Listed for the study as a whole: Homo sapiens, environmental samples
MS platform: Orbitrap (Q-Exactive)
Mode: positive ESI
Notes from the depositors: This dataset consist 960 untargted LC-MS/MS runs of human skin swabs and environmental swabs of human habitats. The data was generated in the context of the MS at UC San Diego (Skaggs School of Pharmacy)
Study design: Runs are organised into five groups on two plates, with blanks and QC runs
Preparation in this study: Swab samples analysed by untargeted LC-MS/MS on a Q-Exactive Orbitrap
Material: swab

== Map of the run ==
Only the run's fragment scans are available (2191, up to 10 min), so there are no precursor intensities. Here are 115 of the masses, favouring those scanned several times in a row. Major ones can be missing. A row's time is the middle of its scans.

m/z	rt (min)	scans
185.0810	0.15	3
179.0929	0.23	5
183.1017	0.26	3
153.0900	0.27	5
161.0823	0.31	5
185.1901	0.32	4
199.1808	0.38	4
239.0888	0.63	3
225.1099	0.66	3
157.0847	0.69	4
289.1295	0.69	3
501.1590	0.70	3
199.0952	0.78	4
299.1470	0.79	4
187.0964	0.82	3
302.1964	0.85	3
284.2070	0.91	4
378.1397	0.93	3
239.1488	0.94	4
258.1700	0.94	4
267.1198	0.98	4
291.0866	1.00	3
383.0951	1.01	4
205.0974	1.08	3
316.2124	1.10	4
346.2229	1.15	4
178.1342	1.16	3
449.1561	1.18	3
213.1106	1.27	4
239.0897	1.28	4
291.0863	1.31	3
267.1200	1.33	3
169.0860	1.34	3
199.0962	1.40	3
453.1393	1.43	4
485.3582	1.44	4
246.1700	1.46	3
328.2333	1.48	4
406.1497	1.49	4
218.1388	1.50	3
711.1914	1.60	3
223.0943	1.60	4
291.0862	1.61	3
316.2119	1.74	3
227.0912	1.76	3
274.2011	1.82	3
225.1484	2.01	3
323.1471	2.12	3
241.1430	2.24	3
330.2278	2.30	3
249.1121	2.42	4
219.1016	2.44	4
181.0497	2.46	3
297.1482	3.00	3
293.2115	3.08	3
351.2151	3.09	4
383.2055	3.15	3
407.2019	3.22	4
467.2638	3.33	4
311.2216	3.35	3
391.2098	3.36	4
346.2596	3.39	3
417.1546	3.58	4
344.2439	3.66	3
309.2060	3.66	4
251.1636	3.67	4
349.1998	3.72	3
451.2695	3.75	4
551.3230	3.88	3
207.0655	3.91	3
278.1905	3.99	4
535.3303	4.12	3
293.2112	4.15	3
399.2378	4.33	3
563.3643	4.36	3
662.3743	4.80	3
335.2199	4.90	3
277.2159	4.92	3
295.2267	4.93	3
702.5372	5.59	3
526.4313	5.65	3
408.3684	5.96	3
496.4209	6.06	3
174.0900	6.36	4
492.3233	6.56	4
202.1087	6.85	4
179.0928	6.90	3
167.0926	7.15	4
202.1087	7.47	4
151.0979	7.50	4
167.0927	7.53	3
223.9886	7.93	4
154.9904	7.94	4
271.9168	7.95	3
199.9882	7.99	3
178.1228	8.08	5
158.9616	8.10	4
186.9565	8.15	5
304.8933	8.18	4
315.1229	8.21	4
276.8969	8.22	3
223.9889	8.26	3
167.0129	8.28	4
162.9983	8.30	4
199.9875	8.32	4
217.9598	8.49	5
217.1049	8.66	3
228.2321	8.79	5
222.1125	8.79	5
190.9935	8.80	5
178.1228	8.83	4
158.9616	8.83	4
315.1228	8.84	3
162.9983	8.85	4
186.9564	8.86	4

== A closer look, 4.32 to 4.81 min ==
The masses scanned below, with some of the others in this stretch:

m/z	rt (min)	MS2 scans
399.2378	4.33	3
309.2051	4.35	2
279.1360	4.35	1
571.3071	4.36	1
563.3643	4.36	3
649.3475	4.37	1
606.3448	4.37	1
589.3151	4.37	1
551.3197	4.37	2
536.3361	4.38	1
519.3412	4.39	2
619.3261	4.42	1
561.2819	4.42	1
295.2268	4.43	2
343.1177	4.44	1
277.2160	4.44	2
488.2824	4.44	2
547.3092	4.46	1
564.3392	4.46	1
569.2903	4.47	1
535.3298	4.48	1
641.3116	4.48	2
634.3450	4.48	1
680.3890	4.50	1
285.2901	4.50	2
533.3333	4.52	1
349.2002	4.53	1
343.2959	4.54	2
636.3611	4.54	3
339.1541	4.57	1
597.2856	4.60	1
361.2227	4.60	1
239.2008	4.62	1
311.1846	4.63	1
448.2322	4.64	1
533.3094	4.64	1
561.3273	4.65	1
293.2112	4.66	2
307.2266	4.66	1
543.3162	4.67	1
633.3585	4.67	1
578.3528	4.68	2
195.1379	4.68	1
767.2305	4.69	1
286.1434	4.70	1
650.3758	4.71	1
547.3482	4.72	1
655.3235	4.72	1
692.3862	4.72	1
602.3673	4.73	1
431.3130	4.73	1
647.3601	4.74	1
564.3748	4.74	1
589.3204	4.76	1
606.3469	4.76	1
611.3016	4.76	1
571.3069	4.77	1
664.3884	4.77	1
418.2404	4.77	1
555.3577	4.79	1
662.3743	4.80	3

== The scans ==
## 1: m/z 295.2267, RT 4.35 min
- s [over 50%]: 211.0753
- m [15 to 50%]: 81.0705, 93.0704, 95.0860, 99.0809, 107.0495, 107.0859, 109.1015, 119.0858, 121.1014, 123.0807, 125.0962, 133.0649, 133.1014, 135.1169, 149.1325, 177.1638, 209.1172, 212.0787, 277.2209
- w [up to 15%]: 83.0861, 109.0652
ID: C18H31O3+; most likely C18H30O3 as [M+H]+. No structure assigned.
Annotated peaks:
  209.1172 = C12H17O3+ loss of C6H14
  177.1638 = C13H21+
  149.1325 = C11H17+
  135.1169 = C10H15+
  133.1014 = C10H13+
  133.0649 = C9H9O+
  121.1014 = C9H13+
  119.0858 = C9H11+
  109.1015 = C8H13+
  109.0652 = C7H9O+
  107.0859 = C8H11+
  107.0495 = C7H7O+
  99.0809 = C6H11O+
  95.0860 = C7H11+
  93.0704 = C7H9+
  83.0861 = C6H11+
  81.0705 = C6H9+

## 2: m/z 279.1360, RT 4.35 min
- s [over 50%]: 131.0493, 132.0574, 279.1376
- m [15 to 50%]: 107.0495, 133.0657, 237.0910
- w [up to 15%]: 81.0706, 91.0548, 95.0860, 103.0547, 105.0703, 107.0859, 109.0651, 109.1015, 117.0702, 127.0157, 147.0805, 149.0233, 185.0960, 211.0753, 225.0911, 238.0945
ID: Small ions: 117.0702 C9H9+, 109.1015 C8H13+, 109.0651 C7H9O+, 107.0859 C8H11+, 107.0495 C7H7O+, 105.0703 C8H9+, 103.0547 C8H7+, 95.0860 C7H11+, 91.0548 C7H7+, 81.0706 C6H9+. Tentative formulas, best first: C12H24O5P+ 0.27.

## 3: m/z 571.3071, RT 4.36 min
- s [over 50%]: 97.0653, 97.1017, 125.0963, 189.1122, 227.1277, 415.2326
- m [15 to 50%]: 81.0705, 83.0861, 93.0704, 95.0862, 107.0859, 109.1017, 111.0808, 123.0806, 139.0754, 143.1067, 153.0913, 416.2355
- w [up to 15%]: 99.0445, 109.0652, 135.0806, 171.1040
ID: Small ions: 143.1067 C8H15O2+, 111.0808 C7H11O+, 109.1017 C8H13+, 109.0652 C7H9O+, 107.0859 C8H11+, 99.0445 C5H7O2+, 97.1017 C7H13+, 97.0653 C6H9O+, 95.0862 C7H11+, 93.0704 C7H9+, 83.0861 C6H11+, 81.0705 C6H9+. Tentative formulas, best first: C24H47N2O13+ 0.25.

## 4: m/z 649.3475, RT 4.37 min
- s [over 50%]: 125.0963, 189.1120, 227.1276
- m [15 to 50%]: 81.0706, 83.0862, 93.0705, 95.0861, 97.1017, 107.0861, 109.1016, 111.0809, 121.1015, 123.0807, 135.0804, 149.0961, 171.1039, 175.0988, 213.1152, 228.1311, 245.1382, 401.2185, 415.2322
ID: Small ions: 149.0961 C10H13O+, 121.1015 C9H13+, 111.0809 C7H11O+, 109.1016 C8H13+, 107.0861 C8H11+, 97.1017 C7H13+, 95.0861 C7H11+, 93.0705 C7H9+, 83.0862 C6H11+, 81.0706 C6H9+. Tentative formulas, best first: C37H49N2O8+ 0.10.

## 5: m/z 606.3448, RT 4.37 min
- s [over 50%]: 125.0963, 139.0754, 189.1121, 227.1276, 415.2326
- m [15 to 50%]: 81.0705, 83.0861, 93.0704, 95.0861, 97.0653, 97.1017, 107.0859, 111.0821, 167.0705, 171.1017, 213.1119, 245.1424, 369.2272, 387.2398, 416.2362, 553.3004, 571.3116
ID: Best ion formula, uncertain: C29H52NO12+.
Annotated peaks:
  571.3116 = C29H47O11+ loss of H2O + NH3
  553.3004 = C29H45O10+ loss of 2 H2O + NH3
  415.2326 = C21H35O8+
  369.2272 = C20H33O6+
  227.1276 = C12H19O4+
  213.1119 = C11H17O4+
  189.1121 = C9H17O4+
  171.1017 = C9H15O3+
  167.0705 = C9H11O3+
  139.0754 = C8H11O2+
  107.0859 = C8H11+
  97.1017 = C7H13+
  97.0653 = C6H9O+
  95.0861 = C7H11+
  93.0704 = C7H9+
  83.0861 = C6H11+
  81.0705 = C6H9+

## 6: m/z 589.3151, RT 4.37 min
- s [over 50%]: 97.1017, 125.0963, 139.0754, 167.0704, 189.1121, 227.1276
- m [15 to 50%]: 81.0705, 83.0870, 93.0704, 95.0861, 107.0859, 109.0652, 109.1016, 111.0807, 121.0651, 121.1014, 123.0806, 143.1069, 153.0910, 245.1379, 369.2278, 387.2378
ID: Small ions: 143.1069 C8H15O2+, 121.1014 C9H13+, 121.0651 C8H9O+, 111.0807 C7H11O+, 109.1016 C8H13+, 109.0652 C7H9O+, 107.0859 C8H11+, 97.1017 C7H13+, 95.0861 C7H11+, 93.0704 C7H9+, 81.0705 C6H9+. Tentative formulas, best first: C36H45O7+ 0.45.

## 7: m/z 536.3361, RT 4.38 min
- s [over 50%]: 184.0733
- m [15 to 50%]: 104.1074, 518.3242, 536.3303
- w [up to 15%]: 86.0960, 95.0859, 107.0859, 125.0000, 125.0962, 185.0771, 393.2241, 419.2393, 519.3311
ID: A weak lead: LPC 18:2;O, C26H50NO8P, [M+H]+.
Annotated peaks:
  536.3303 = C26H51NO8P+ (precursor)
  518.3242 = C26H49NO7P+ loss of H2O
  184.0733 = C5H15NO4P+
  125.0000 = C2H6O4P+
  107.0859 = C8H11+
  104.1074 = C5H14NO+
  95.0859 = C7H11+
  86.0960 = C5H12N+

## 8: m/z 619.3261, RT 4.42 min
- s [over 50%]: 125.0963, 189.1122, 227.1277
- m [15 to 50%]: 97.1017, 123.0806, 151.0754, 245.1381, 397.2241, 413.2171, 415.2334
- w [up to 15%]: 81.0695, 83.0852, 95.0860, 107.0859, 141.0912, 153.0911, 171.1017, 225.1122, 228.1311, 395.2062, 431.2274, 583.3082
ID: Formula C37H46O8 ([M+H]+), rings plus double bonds: 15. No structure assigned.
Annotated peaks:
  583.3082 = C37H43O6+ loss of 2 H2O
  415.2334 = C21H35O8+
  413.2171 = C21H33O8+
  397.2241 = C21H33O7+
  395.2062 = C21H31O7+
  245.1381 = C12H21O5+
  227.1277 = C12H19O4+
  225.1122 = C12H17O4+
  189.1122 = C9H17O4+
  171.1017 = C9H15O3+
  153.0911 = C9H13O2+
  151.0754 = C9H11O2+
  141.0912 = C8H13O2+
  107.0859 = C8H11+
  97.1017 = C7H13+
  95.0860 = C7H11+
  83.0852 = C6H11+
  81.0695 = C6H9+

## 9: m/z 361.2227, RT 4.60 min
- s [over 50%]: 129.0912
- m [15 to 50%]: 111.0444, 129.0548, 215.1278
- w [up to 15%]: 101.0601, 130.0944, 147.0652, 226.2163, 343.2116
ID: C18H33O7+; most likely C18H32O7 as [M+H]+. No structure assigned. This ion alone may not settle the call.
Annotated peaks:
  343.2116 = C18H31O6+ loss of H2O
  215.1278 = C11H19O4+
  147.0652 = C6H11O4+
  129.0912 = C7H13O2+
  129.0548 = C6H9O3+
  111.0444 = C6H7O2+
  101.0601 = C5H9O2+

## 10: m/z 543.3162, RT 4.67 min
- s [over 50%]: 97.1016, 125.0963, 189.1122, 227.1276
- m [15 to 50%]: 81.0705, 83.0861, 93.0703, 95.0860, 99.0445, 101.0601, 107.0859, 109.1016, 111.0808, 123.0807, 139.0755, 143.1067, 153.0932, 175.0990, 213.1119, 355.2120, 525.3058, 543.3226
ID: Best ion formula, uncertain: C28H47O10+.
Annotated peaks:
  543.3226 = C28H47O10+ (precursor)
  525.3058 = C28H45O9+ loss of H2O
  355.2120 = C19H31O6+
  227.1276 = C12H19O4+
  213.1119 = C11H17O4+
  189.1122 = C9H17O4+
  143.1067 = C8H15O2+
  139.0755 = C8H11O2+
  111.0808 = C7H11O+
  109.1016 = C8H13+
  107.0859 = C8H11+
  101.0601 = C5H9O2+
  99.0445 = C5H7O2+
  97.1016 = C7H13+
  95.0860 = C7H11+
  93.0703 = C7H9+
  83.0861 = C6H11+
  81.0705 = C6H9+

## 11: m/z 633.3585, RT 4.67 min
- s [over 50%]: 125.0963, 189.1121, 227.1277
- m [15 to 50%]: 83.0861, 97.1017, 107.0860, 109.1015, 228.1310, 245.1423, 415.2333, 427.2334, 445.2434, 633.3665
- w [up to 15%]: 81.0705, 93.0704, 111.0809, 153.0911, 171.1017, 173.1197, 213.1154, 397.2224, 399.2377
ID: The ion is C30H53N2O12+. This ion alone may not settle the call.
Annotated peaks:
  633.3665 = C30H53N2O12+ (precursor)
  445.2434 = C22H37O9+
  427.2334 = C22H35O8+
  415.2333 = C21H35O8+
  399.2377 = C21H35O7+
  397.2224 = C21H33O7+
  227.1277 = C12H19O4+
  213.1154 = C14H15NO+•
  189.1121 = C9H17O4+
  173.1197 = C12H15N+•
  171.1017 = C9H15O3+
  153.0911 = C9H13O2+
  111.0809 = C7H11O+
  109.1015 = C8H13+
  107.0860 = C8H11+
  97.1017 = C7H13+
  93.0704 = C7H9+
  83.0861 = C6H11+
  81.0705 = C6H9+

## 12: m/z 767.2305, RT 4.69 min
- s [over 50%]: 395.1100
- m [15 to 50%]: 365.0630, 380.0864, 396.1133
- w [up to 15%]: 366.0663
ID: The ion is C40H40NaO14+. Likely class: Flavonoids.
Annotated peaks:
  395.1100 = C20H20NaO7+
  380.0864 = C19H17NaO7+•
  365.0630 = C18H14NaO7+

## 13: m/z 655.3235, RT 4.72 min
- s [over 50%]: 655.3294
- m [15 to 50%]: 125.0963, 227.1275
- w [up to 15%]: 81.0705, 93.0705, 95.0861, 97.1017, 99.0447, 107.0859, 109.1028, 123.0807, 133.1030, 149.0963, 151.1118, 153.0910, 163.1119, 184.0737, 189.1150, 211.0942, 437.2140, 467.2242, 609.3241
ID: Small ions: 163.1119 C11H15O+, 151.1118 C10H15O+, 149.0963 C10H13O+, 107.0859 C8H11+, 99.0447 C5H7O2+, 97.1017 C7H13+, 95.0861 C7H11+, 93.0705 C7H9+, 81.0705 C6H9+.

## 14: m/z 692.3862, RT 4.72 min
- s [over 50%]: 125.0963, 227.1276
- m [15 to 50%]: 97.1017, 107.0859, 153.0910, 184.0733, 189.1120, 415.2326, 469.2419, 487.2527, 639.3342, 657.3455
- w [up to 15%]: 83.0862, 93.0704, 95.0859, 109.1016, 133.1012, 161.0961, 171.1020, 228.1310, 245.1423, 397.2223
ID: C33H58NO14+; most likely C33H54O14 as [M+NH4]+. No structure assigned.
Annotated peaks:
  487.2527 = C24H39O10+
  469.2419 = C24H37O9+
  415.2326 = C21H35O8+
  397.2223 = C21H33O7+
  227.1276 = C12H19O4+
  189.1120 = C9H17O4+
  171.1020 = C9H15O3+
  161.0961 = C11H13O+
  153.0910 = C9H13O2+
  133.1012 = C10H13+
  109.1016 = C8H13+
  107.0859 = C8H11+
  97.1017 = C7H13+
  95.0859 = C7H11+
  93.0704 = C7H9+
  83.0862 = C6H11+

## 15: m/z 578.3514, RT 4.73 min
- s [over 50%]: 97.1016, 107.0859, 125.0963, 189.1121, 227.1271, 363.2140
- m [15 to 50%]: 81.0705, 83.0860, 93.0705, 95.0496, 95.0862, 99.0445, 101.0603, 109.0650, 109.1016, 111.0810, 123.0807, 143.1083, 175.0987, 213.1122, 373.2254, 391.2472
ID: Best ion formula, uncertain: C28H52NO11+. A better scan would help confirm this.
Annotated peaks:
  227.1271 = C12H19O4+
  213.1122 = C11H17O4+
  189.1121 = C9H17O4+
  175.0987 = C11H13NO+•
  111.0810 = C7H11O+
  109.1016 = C8H13+
  109.0650 = C7H9O+
  107.0859 = C8H11+
  101.0603 = C5H9O2+
  99.0445 = C5H7O2+
  97.1016 = C7H13+
  95.0862 = C7H11+
  95.0496 = C6H7O+
  93.0705 = C7H9+
  83.0860 = C6H11+
  81.0705 = C6H9+

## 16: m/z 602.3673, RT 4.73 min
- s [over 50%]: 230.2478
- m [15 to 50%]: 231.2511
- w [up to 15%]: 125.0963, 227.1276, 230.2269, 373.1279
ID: Best ion formula, uncertain: C32H53NNaO8+. This ion alone may not settle the call.
Annotated peaks:
  230.2478 = C14H32NO+
  227.1276 = C12H19O4+

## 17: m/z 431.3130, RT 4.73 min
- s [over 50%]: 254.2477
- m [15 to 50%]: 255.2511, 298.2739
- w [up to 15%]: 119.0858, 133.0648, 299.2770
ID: Best ion formula, uncertain: C22H43N2O6+. A better scan would help confirm this.
Annotated peaks:
  298.2739 = C18H36NO2+
  254.2477 = C16H32NO+
  133.0648 = C9H9O+
  119.0858 = C9H11+
Ranked candidates for C22H42N2O6 [M+H]+:
  0.25 CCCCCCCCCCCCCC(=O)N(CCO)CCN(CC(=O)O)CC(=O)O
  0.75 other

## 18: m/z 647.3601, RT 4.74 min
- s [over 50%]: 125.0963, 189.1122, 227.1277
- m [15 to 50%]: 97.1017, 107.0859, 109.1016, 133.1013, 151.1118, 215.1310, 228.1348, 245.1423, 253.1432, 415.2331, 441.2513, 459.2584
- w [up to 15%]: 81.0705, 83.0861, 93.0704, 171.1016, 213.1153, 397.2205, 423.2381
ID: Small ions: 171.1016 C9H15O3+, 151.1118 C10H15O+, 133.1013 C10H13+, 109.1016 C8H13+, 107.0859 C8H11+, 97.1017 C7H13+, 93.0704 C7H9+, 83.0861 C6H11+, 81.0705 C6H9+.

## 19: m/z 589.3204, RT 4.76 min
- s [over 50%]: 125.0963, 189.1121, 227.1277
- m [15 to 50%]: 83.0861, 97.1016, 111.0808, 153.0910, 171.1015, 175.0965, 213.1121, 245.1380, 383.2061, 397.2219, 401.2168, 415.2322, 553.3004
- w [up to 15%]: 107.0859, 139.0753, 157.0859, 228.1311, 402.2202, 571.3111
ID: Best ion formula, uncertain: C29H49O12+.
Annotated peaks:
  571.3111 = C29H47O11+ loss of H2O
  553.3004 = C29H45O10+ loss of 2 H2O
  415.2322 = C21H35O8+
  401.2168 = C20H33O8+
  397.2219 = C21H33O7+
  383.2061 = C20H31O7+
  245.1380 = C12H21O5+
  227.1277 = C12H19O4+
  213.1121 = C11H17O4+
  189.1121 = C9H17O4+
  175.0965 = C8H15O4+
  171.1015 = C9H15O3+
  157.0859 = C8H13O3+
  153.0910 = C9H13O2+
  139.0753 = C8H11O2+
  111.0808 = C7H11O+
  107.0859 = C8H11+
  97.1016 = C7H13+
  83.0861 = C6H11+

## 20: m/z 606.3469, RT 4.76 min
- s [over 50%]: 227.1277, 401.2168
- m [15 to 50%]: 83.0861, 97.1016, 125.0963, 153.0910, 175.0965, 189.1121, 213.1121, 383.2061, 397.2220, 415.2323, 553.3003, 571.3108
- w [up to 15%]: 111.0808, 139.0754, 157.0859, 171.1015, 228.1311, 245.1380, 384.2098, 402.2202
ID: Best ion formula, uncertain: C29H52NO12+.
Annotated peaks:
  571.3108 = C29H47O11+ loss of H2O + NH3
  553.3003 = C29H45O10+ loss of 2 H2O + NH3
  415.2323 = C21H35O8+
  401.2168 = C20H33O8+
  397.2220 = C21H33O7+
  383.2061 = C20H31O7+
  245.1380 = C12H21O5+
  227.1277 = C12H19O4+
  213.1121 = C11H17O4+
  189.1121 = C9H17O4+
  175.0965 = C8H15O4+
  171.1015 = C9H15O3+
  157.0859 = C8H13O3+
  153.0910 = C9H13O2+
  139.0754 = C8H11O2+
  111.0808 = C7H11O+
  97.1016 = C7H13+
  83.0861 = C6H11+

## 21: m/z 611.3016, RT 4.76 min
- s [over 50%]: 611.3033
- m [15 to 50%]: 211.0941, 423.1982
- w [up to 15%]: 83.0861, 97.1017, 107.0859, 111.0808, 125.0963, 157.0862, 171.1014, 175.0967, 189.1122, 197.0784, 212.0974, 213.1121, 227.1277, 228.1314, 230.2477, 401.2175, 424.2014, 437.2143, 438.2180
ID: Best ion formula, uncertain: C29H48NaO12+.
Annotated peaks:
  611.3033 = C29H48NaO12+ (precursor)
  437.2143 = C21H34NaO8+
  423.1982 = C20H32NaO8+
  401.2175 = C20H33O8+
  227.1277 = C12H19O4+
  213.1121 = C11H17O4+
  211.0941 = C9H16NaO4+
  197.0784 = C8H14NaO4+
  189.1122 = C9H17O4+
  175.0967 = C8H15O4+
  171.1014 = C9H15O3+
  157.0862 = C8H13O3+
  111.0808 = C7H11O+
  107.0859 = C8H11+
  97.1017 = C7H13+
  83.0861 = C6H11+

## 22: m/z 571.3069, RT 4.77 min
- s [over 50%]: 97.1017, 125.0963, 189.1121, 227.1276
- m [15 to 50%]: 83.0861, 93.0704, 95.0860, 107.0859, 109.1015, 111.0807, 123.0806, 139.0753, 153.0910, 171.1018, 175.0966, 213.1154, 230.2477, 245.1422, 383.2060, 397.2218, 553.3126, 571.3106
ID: Small ions: 171.1018 C9H15O3+, 111.0807 C7H11O+, 109.1015 C8H13+, 107.0859 C8H11+, 97.1017 C7H13+, 95.0860 C7H11+, 93.0704 C7H9+, 83.0861 C6H11+. Tentative formulas, best first: C24H47N2O13+ 0.23.

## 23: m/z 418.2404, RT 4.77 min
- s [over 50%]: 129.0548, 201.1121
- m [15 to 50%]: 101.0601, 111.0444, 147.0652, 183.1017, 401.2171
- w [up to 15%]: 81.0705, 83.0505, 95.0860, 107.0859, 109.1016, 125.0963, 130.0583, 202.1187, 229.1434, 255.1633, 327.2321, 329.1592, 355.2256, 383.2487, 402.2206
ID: Small ions: 129.0548 C6H9O3+, 111.0444 C6H7O2+, 109.1016 C8H13+, 107.0859 C8H11+, 101.0601 C5H9O2+, 95.0860 C7H11+.

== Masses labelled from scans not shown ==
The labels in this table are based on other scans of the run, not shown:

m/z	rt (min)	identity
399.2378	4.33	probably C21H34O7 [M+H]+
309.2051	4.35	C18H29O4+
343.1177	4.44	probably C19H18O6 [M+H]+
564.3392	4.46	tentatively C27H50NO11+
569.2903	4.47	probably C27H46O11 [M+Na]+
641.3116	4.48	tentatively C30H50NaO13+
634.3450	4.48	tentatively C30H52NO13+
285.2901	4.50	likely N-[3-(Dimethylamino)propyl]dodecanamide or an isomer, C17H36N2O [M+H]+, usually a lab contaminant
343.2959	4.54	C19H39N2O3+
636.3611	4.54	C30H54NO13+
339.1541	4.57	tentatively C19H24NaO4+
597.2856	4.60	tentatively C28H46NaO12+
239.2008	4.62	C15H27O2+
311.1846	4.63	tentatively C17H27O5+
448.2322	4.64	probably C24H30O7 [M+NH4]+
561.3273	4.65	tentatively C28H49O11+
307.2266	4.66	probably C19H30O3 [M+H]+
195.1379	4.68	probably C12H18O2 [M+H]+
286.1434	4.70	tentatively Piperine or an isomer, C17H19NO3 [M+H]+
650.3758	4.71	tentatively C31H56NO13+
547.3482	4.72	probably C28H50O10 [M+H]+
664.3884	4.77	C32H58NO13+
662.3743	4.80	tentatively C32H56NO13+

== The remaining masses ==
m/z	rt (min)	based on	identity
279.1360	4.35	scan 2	unknown
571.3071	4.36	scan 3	unknown
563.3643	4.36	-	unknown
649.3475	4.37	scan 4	unknown
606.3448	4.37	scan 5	tentatively C29H52NO12+
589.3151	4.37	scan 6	unknown
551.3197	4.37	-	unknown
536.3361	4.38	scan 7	tentatively LPC 18:2;O, C26H50NO8P [M+H]+
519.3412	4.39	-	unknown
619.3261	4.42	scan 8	probably C37H46O8 [M+H]+
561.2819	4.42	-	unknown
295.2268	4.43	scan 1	probably C18H30O3 [M+H]+
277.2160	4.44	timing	probably [M+H-H2O]+ of the molecule that gives 295.2268 (C18H30O3)
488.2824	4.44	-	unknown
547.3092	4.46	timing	probably [M+H]+ of the molecule that gives 569.2903 (C27H46O11)
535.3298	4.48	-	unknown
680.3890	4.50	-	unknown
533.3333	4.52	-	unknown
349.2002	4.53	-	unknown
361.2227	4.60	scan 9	probably C18H32O7 [M+H]+
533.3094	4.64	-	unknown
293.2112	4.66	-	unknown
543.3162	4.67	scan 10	tentatively C28H47O10+
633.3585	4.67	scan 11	probably C30H53N2O12+
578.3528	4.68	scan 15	tentatively C28H52NO11+
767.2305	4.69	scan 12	C40H40NaO14+
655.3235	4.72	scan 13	unknown
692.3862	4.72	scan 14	probably C33H54O14 [M+NH4]+
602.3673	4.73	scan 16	tentatively C32H53NNaO8+
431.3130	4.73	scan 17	tentatively C22H43N2O6+
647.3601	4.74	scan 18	unknown
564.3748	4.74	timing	probably [M+NH4]+ of the molecule that gives 547.3482 (C28H50O10)
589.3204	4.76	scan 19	tentatively C29H49O12+
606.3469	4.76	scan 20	tentatively C29H52NO12+
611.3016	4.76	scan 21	tentatively C29H48NaO12+
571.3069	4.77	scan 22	unknown
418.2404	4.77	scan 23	unknown
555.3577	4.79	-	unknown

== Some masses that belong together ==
- At 4.43 min, 2 masses probably come from one molecule, C18H30O3: 295.2268 [M+H]+ and 277.2160 [M+H-H2O]+.
- At 4.47 min, 2 masses probably come from one molecule, C27H46O11: 569.2903 [M+Na]+ and 547.3092 [M+H]+.
- At 4.72 min, 2 masses probably come from one molecule, C28H50O10: 547.3482 [M+H]+ and 564.3748 [M+NH4]+.